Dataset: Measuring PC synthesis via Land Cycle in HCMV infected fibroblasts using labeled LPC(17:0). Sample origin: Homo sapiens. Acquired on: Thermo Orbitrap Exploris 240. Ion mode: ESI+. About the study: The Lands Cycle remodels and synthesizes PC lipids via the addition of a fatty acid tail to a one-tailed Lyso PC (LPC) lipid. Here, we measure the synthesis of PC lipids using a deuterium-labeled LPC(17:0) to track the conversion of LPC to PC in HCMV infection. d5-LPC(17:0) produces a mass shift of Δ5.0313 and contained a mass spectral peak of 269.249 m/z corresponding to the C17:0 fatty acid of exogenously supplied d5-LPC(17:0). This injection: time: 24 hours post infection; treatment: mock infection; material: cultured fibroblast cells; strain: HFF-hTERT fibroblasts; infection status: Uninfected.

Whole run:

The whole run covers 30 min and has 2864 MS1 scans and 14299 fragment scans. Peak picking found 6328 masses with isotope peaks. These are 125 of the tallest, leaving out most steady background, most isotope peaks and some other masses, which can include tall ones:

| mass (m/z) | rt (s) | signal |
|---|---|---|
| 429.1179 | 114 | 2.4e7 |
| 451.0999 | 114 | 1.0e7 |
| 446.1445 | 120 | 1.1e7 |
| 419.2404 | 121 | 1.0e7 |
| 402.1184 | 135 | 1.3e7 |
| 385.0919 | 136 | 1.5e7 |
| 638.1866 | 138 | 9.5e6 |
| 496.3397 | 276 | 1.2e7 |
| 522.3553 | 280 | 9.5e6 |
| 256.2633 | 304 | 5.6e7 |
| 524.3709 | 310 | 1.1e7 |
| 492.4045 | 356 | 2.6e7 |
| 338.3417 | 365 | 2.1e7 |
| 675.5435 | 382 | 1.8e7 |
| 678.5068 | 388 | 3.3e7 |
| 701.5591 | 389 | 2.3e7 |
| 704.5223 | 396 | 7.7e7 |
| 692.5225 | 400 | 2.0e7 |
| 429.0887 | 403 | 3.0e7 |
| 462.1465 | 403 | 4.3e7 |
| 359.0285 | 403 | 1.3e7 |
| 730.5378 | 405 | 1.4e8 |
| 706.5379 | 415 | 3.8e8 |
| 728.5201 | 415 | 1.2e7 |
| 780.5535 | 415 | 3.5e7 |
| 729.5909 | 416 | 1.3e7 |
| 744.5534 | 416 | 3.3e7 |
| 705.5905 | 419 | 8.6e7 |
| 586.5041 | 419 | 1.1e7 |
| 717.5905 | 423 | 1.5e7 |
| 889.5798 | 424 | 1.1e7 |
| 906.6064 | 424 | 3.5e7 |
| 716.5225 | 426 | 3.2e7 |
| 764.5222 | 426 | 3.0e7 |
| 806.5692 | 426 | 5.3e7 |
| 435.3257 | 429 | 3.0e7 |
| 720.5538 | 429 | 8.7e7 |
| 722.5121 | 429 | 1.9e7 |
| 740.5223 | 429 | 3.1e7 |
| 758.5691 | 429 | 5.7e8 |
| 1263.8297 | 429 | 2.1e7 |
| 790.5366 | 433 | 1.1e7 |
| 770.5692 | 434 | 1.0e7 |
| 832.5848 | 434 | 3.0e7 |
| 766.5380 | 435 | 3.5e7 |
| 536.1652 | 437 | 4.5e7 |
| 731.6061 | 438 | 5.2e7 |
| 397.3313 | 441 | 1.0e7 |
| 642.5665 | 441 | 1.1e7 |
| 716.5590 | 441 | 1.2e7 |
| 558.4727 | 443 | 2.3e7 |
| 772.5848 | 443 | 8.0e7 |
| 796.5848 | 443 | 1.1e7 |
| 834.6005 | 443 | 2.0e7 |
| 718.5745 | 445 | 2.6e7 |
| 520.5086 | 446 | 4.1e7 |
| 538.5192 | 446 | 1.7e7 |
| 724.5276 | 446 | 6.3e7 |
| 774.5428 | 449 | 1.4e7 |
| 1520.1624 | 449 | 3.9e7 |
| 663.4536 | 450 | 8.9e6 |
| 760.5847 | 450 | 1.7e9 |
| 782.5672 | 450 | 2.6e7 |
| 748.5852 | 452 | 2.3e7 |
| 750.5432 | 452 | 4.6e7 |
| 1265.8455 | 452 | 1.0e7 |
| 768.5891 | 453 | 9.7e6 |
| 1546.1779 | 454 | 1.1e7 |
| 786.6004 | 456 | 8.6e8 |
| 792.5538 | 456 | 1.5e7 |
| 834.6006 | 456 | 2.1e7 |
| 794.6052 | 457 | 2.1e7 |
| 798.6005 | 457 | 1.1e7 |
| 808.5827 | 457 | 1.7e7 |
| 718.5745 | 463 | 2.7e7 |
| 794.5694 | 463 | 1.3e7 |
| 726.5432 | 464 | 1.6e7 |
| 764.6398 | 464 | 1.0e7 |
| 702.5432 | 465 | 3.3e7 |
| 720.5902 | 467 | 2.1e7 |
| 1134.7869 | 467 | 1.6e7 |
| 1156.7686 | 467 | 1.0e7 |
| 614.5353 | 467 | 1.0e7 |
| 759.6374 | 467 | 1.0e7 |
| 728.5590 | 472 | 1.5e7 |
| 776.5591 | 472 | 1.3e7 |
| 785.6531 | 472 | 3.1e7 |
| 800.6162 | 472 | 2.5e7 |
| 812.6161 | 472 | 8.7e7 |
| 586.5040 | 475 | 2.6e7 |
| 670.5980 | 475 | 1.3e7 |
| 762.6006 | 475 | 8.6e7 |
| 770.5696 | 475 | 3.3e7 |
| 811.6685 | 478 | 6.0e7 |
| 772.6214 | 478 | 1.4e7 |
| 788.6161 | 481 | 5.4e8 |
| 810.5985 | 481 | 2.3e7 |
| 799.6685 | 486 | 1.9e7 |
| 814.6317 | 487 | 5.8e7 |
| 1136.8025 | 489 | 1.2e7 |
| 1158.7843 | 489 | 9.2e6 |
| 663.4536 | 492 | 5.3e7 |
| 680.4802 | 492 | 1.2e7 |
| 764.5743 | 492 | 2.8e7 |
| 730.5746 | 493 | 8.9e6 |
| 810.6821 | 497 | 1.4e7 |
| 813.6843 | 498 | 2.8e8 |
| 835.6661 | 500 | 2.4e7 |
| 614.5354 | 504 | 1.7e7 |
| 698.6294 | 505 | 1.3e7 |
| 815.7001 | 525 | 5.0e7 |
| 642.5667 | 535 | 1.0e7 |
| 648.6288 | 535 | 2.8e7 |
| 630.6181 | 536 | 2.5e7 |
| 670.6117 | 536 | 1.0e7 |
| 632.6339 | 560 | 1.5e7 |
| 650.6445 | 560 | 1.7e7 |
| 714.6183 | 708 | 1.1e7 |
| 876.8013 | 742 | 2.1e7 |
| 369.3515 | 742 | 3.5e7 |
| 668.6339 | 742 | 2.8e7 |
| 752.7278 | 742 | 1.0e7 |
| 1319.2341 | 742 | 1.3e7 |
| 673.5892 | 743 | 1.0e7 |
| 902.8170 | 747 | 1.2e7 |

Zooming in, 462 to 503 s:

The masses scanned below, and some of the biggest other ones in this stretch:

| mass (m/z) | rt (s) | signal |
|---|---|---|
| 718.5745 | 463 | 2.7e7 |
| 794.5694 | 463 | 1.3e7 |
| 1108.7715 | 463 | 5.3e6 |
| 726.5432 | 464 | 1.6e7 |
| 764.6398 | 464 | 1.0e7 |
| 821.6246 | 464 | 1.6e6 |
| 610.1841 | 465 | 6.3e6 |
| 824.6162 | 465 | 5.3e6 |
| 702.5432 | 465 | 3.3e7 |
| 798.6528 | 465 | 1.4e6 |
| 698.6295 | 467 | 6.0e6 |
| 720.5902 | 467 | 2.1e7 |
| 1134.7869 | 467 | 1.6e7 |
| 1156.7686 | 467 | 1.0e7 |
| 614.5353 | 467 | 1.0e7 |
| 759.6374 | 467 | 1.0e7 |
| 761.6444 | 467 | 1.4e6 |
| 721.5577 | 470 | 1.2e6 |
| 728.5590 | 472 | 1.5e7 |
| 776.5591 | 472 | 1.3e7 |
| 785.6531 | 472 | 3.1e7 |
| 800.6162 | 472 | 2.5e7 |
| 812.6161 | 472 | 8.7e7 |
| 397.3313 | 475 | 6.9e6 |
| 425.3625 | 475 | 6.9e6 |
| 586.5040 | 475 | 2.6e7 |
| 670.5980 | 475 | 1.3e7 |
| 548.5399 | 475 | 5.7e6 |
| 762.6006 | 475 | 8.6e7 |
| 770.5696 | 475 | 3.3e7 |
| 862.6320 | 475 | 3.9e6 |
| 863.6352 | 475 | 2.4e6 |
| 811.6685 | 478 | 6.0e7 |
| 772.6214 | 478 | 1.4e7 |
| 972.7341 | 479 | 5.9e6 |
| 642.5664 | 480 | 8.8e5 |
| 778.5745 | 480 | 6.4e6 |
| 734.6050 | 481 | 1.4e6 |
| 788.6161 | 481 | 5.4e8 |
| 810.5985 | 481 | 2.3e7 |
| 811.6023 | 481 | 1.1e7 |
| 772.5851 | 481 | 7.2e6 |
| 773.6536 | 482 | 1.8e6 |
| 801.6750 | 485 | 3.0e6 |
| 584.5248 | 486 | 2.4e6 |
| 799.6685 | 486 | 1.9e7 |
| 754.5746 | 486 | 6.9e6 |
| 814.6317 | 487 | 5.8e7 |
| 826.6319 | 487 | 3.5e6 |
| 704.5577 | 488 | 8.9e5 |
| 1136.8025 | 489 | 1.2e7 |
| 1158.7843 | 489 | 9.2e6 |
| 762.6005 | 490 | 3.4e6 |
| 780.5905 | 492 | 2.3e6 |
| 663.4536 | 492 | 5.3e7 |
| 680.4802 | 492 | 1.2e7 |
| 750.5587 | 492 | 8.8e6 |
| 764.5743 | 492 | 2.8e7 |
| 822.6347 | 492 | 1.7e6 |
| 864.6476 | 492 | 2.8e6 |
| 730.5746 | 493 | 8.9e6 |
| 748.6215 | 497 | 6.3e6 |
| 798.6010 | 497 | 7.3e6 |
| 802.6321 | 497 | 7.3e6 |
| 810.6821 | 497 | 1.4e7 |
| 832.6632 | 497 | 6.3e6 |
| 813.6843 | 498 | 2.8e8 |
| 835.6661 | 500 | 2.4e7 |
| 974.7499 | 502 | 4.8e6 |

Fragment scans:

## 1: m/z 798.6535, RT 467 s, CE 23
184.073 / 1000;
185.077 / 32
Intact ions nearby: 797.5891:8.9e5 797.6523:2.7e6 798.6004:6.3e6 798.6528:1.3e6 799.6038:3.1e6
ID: Probably SM 41:3;O2, C46H89N2O6P, as [M+H]+. What was isolated is the M+1 isotope of that ion. (p = 0.90) The spectrum may be mixed.

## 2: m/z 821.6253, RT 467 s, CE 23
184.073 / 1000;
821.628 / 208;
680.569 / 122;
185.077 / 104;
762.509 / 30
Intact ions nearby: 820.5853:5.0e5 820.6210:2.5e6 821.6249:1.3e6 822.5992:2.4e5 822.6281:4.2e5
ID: Probably PC O-40:6, C48H86NO7P, as [M+H]+. What was isolated is the M+1 isotope of that ion. (p = 0.79)

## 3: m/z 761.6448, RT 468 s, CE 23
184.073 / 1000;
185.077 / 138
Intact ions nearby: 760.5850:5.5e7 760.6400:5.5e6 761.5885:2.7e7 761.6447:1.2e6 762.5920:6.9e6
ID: Tentatively the lipid SM 38:1;O2 (C43H87N2O6P, [M+H]+). What was isolated is the M+2 isotope of that ion. (p = 0.52) The spectrum may be mixed.

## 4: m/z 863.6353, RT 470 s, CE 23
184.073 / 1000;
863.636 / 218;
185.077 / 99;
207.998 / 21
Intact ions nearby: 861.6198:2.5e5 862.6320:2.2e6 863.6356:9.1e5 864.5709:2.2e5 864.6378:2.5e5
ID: Lipid PC 42:6 (C50H88NO8P, [M+H]+); chains and positions are not fixed. What was isolated is the M+1 isotope of that ion. (p = 0.91)

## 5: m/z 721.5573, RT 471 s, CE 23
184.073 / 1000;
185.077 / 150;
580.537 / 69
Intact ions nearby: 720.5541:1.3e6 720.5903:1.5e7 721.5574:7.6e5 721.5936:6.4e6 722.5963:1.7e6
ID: The ion is C39H79NO8P+. What was isolated is the M+1 isotope of that ion. (p = 0.97) The spectrum may be mixed.

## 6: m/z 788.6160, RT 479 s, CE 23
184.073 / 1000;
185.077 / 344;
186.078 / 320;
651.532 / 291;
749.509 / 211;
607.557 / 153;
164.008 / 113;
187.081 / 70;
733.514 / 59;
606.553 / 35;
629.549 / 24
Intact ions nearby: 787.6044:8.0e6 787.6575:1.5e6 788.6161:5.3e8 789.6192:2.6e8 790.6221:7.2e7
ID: Lipid: PC 36:1 (C44H86NO8P, [M+H]+).
Fragment ions: 184.073 = C5H15NO4P+; 651.532 = C36H76O7P+

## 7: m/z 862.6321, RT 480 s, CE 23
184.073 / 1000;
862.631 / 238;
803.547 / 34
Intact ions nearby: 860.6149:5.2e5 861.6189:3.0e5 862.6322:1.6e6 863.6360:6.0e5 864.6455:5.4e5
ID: Lipid: PC 42:6 (C50H88NO8P, [M+H]+).
Fragment ions: 184.073 = C5H15NO4P+; 862.631 = precursor

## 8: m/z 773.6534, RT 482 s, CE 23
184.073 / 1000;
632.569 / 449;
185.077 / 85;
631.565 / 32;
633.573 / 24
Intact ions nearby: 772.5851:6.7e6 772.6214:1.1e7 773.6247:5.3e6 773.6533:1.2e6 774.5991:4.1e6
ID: Lipid SM 39:1;O2 (C44H89N2O6P, [M+H]+); chains and positions are not fixed. (p = 0.96).
Fragment ions: 184.073 = C5H15NO4P+

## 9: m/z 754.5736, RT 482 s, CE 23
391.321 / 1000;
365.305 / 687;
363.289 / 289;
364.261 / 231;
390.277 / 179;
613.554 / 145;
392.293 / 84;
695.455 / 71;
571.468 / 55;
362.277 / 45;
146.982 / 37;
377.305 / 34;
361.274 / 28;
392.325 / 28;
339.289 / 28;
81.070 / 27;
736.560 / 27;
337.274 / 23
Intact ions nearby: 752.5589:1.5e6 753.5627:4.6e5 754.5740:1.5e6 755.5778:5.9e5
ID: Likely formula C43H80NO7P ([M+H]+, ion C43H81NO7P+). (p = 0.96). Class: Glycerophospholipids.
Fragment ions: 363.289 = C23H39O3+; 364.261 = C18H39NO4P+; 365.305 = C23H41O3+; 390.277 = C20H41NO4P+; 391.321 = C25H43O3+; 392.293 = C20H43NO4P+; 613.554 = C41H73O3+

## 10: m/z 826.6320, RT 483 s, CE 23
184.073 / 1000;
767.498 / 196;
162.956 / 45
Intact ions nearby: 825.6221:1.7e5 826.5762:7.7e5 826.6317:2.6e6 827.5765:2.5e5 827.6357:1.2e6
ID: The ion is C47H89NO8P+. (p = 0.91).
Fragment ions: 184.073 = C5H15NO4P+

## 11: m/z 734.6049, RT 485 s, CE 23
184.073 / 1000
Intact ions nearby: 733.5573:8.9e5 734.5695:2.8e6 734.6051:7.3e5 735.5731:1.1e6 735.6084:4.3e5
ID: Likely formula C41H84NO7P ([M+H]+, ion C41H85NO7P+). (p = 0.98). Class: Glycerophospholipids.
Fragment ions: 184.073 = C5H15NO4P+

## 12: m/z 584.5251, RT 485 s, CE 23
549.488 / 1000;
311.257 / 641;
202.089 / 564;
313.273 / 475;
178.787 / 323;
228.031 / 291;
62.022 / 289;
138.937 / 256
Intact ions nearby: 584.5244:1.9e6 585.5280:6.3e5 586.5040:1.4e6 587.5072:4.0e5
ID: The fragments point to diacylglycerol: DG 16:0_16:1, C35H66O5, [M+NH4]+.
Fragment ions: 311.257 = C19H35O3+; 549.488 = C35H65O4+

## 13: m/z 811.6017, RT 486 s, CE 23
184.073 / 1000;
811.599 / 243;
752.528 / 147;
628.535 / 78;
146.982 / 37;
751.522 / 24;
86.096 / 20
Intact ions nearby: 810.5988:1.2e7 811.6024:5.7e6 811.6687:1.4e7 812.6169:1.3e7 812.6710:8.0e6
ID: Probably PC 38:4, C46H84NO8P, as [M+H]+. What was isolated is the M+1 isotope of that ion. (p = 0.85) The spectrum may be mixed.

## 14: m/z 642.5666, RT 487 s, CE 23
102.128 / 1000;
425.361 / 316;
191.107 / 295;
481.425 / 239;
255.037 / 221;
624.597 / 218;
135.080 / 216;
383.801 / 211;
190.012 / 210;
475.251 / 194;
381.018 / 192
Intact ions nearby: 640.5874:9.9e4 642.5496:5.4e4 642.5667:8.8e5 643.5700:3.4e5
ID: Ion formula probably C38H76NO6+. (p = 0.83).
Fragment ions: 135.080 = C9H11O+; 191.107 = C12H15O2+; 425.361 = C26H49O4+; 481.425 = C30H57O4+

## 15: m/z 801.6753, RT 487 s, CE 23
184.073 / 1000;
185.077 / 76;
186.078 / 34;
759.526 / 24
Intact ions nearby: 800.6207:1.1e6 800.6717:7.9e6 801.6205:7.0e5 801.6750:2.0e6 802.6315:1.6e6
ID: Probably SM 41:2;O2, C46H91N2O6P, as [M+H]+. What was isolated is the M+2 isotope of that ion. (p = 0.84)

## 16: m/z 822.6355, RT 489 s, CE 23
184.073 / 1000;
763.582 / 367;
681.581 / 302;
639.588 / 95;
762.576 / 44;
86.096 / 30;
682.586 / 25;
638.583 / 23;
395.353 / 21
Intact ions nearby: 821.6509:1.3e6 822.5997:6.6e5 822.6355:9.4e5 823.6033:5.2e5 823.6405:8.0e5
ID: Tentatively the lipid PC O-40:5 (C48H88NO7P, [M+H]+). (p = 0.54) The spectrum may be mixed.
Fragment ions: 184.073 = C5H15NO4P+; 681.581 = C45H77O4+

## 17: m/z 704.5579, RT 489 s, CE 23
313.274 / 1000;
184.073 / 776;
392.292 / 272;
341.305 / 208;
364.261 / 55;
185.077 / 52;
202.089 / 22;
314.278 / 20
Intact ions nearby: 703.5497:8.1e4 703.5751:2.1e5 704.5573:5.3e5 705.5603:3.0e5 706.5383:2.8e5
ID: Lipid: PC O-31:1 (C39H78NO7P, [M+H]+).
Fragment ions: 184.073 = C5H15NO4P+; 313.274 = C19H37O3+; 341.305 = C21H41O3+; 364.261 = C18H39NO4P+; 392.292 = C20H43NO4P+

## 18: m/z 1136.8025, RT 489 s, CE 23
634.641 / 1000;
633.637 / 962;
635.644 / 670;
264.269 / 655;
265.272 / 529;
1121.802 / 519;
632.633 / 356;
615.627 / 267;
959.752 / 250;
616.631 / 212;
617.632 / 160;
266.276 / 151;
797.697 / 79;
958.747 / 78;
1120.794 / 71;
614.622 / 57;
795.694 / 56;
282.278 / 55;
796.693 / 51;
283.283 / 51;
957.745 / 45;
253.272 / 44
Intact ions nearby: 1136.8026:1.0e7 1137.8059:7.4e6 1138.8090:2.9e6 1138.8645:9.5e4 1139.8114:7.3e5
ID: Likely formula C60H113NO18 ([M+H]+, ion C60H114NO18+).

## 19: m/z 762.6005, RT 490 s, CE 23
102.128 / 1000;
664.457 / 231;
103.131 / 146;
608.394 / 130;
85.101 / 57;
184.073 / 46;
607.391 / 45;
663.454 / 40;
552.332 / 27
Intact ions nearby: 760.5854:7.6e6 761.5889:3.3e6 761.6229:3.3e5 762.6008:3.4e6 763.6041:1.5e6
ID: Likely formula C42H84NO8P ([M+H]+, ion C42H85NO8P+). (p = 0.74). Class: Glycerophospholipids.
Fragment ions: 85.101 = C6H13+; 102.128 = C6H16N+; 184.073 = C5H15NO4P+

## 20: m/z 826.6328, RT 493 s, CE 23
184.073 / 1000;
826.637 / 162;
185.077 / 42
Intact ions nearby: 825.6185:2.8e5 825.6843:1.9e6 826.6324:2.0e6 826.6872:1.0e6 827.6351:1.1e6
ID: Ion formula probably C47H89NO8P+.
Fragment ions: 184.073 = C5H15NO4P+; 826.637 = precursor

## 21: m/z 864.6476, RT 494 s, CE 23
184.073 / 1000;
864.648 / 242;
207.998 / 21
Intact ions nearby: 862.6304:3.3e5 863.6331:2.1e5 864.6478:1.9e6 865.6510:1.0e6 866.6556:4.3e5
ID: Likely formula C50H90NO8P ([M+H]+, ion C50H91NO8P+). (p = 0.83). Class: Glycerophospholipids.
Fragment ions: 184.073 = C5H15NO4P+; 864.648 = precursor

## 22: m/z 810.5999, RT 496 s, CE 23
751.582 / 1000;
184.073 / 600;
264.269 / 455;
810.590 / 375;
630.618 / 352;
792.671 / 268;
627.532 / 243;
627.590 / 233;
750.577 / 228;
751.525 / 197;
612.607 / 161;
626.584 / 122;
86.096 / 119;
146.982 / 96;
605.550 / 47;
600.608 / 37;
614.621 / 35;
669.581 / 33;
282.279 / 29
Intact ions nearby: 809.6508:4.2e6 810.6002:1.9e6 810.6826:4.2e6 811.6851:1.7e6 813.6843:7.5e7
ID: This mass peaks at the same time as that of scan 6, and the two masses fit one molecule, C44H86NO8P, as [M+H]+ there and [M+Na]+ here. From this scan alone: Ion formula probably C46H85NO8P+. (p = 0.75) Class: Glycerophospholipids. The spectrum may be mixed.
Fragment ions: 86.096 = C5H12N+; 184.073 = C5H15NO4P+; 264.269 = C18H34N+; 605.550 = C39H73O4+; 612.607 = C42H78NO+; 630.618 = C42H80NO2+; 751.525 = C43H76O8P+

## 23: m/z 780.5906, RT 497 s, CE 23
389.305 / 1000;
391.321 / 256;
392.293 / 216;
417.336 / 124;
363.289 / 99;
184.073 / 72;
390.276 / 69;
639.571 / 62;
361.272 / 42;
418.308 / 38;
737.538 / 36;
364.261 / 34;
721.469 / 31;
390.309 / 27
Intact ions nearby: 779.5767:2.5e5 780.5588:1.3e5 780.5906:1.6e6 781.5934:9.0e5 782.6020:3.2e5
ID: The ion is C45H83NO7P+. (p = 0.96). Class: Glycerophospholipids. A better scan would help confirm this.
Fragment ions: 184.073 = C5H15NO4P+; 361.272 = C23H37O3+; 363.289 = C23H39O3+; 389.305 = C25H41O3+; 390.276 = C20H41NO4P+; 391.321 = C25H43O3+; 392.293 = C20H43NO4P+; 417.336 = C27H45O3+; 639.571 = C43H75O3+

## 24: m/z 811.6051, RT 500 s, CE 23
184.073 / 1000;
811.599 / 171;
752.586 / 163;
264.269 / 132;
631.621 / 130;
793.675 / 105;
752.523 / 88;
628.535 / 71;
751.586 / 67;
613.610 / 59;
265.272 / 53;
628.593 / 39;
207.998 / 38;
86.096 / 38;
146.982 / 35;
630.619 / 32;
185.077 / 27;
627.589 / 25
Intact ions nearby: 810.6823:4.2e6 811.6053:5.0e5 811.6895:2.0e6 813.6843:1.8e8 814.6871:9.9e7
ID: Tentatively the lipid PC 38:4 (C46H84NO8P, [M+H]+). What was isolated is the M+1 isotope of that ion. (p = 0.69) The spectrum may be mixed.

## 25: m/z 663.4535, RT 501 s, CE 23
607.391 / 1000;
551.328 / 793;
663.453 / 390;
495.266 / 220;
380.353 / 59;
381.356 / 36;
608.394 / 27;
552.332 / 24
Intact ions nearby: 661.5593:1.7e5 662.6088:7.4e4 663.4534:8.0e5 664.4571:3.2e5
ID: Likely Tris(2,4-di-tert-butylphenyl)phosphate, CC(C)(C)c1ccc(OP(=O)(Oc2ccc(C(C)(C)C)cc2C(C)(C)C)Oc2ccc(C(C)(C)C)cc2C(C)(C)C)c(C(C)(C)C)c1 (C42H63O4P, [M+H]+). (p = 0.78). Class: Organic phosphoric acids and derivatives.
Candidates for C42H63O4P [M+H]+, with the chance of each: Tris(2,4-di-tert-butylphenyl)phosphate, CC(C)(C)c1ccc(OP(=O)(Oc2ccc(C(C)(C)C)cc2C(C)(C)C)Oc2ccc(C(C)(C)C)cc2C(C)(C)C)c(C(C)(C)C)c1 (78%); not listed (22%)
Fragment ions: 495.266 = C30H40O4P+; 551.328 = C34H48O4P+; 607.391 = C38H56O4P+; 663.453 = precursor

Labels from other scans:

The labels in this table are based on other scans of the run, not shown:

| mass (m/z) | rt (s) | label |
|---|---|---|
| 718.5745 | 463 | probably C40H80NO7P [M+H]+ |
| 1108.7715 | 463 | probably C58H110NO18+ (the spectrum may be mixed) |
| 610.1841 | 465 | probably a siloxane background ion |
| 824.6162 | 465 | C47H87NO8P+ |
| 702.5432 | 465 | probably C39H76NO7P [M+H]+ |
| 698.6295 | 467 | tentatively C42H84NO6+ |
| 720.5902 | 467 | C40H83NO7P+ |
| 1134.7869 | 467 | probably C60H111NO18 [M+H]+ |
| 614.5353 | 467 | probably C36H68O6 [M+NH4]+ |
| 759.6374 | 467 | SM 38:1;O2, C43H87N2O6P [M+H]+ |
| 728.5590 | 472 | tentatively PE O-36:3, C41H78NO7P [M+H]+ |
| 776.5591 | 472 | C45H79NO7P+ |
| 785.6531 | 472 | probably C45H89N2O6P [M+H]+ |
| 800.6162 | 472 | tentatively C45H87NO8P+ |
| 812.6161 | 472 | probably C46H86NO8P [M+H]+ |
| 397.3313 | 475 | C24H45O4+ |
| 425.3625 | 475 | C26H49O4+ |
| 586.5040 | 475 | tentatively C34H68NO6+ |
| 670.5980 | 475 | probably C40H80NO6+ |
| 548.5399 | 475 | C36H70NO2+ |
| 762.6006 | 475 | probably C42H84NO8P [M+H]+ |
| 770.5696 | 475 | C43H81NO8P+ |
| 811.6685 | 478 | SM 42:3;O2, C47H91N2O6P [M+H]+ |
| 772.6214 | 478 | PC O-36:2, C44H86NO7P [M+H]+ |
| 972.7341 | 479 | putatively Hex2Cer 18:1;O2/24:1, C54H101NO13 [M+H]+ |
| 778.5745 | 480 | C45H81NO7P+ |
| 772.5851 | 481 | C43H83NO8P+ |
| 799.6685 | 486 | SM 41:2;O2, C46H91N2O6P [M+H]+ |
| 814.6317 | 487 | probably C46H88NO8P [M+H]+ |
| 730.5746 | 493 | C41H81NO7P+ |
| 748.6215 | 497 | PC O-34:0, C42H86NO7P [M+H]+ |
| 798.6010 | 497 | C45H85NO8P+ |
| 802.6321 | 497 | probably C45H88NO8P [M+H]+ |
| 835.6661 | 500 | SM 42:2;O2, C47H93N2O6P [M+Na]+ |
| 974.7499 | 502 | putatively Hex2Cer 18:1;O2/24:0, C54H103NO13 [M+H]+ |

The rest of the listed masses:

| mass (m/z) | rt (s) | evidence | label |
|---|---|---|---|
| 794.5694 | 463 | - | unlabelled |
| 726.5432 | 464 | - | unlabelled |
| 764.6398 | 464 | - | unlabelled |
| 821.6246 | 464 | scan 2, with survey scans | probably an isotope peak of 820.6208 |
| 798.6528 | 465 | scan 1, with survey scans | probably an isotope peak of 797.6526 |
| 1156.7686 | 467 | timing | probably [M+Na]+ of the molecule that gives 1134.7869 (C60H111NO18) |
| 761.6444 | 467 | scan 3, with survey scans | probably an isotope peak of 759.6374 |
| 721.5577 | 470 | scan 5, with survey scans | probably an isotope peak of 720.5542 |
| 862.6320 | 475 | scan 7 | PC 42:6, C50H88NO8P [M+H]+ |
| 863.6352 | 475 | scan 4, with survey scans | probably an isotope peak of 862.6320 |
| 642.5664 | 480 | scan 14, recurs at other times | tentatively C38H76NO6+ (perhaps background, or a peak's tail) |
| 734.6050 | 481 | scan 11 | probably C41H84NO7P [M+H]+ |
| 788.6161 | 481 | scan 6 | PC 36:1, C44H86NO8P [M+H]+ |
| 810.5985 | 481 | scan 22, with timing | tentatively C46H85NO8P+ (the spectrum may be mixed), though it may just be [M+Na]+ of the molecule that gives 788.6161 (PC 36:1) |
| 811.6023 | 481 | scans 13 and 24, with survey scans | probably an isotope peak of 810.5985 |
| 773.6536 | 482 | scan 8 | SM 39:1;O2, C44H89N2O6P [M+H]+ |
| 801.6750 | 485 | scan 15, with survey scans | probably an isotope peak of 799.6685 |
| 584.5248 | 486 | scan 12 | DG 16:0_16:1, C35H66O5 [M+NH4]+ |
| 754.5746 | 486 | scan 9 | probably C43H80NO7P [M+H]+ |
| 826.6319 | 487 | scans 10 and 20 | C47H89NO8P+ |
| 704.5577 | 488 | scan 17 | PC O-31:1, C39H78NO7P [M+H]+ |
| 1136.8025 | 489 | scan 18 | probably C60H113NO18 [M+H]+ |
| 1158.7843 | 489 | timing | probably [M+Na]+ of the molecule that gives 1136.8025 (C60H113NO18) |
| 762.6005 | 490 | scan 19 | probably C42H84NO8P [M+H]+ |
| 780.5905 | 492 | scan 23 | probably C45H83NO7P+ |
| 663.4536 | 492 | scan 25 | likely Tris(2,4-di-tert-butylphenyl)phosphate, C42H63O4P [M+H]+, usually a lab contaminant |
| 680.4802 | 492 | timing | probably [M+NH4]+ of the molecule that gives 663.4536 (likely Tris(2,4-di-tert-butylphenyl)phosphate), usually a lab contaminant |
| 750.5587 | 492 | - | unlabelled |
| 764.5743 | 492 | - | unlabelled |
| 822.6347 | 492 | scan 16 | tentatively PC O-40:5, C48H88NO7P [M+H]+ (the spectrum may be mixed) |
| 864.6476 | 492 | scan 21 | probably C50H90NO8P [M+H]+ |
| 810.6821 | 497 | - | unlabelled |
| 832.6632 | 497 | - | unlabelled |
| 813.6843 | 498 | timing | probably [M+H]+ of the molecule that gives 835.6661 (SM 42:2;O2) |

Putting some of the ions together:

- At 467 s, 2 masses probably come from one molecule, C60H111NO18: 1134.7869 [M+H]+ and 1156.7686 [M+Na]+.
- At 489 s, 2 masses probably come from one molecule, C60H113NO18: 1136.8025 [M+H]+ and 1158.7843 [M+Na]+.
- At 492 s, 2 masses probably come from one molecule, likely Tris(2,4-di-tert-butylphenyl)phosphate (C42H63O4P), usually a lab contaminant: 663.4536 [M+H]+ and 680.4802 [M+NH4]+.
- At 500 s, 2 masses probably come from one molecule, SM 42:2;O2 (C47H93N2O6P): 835.6661 [M+Na]+ and 813.6843 [M+H]+.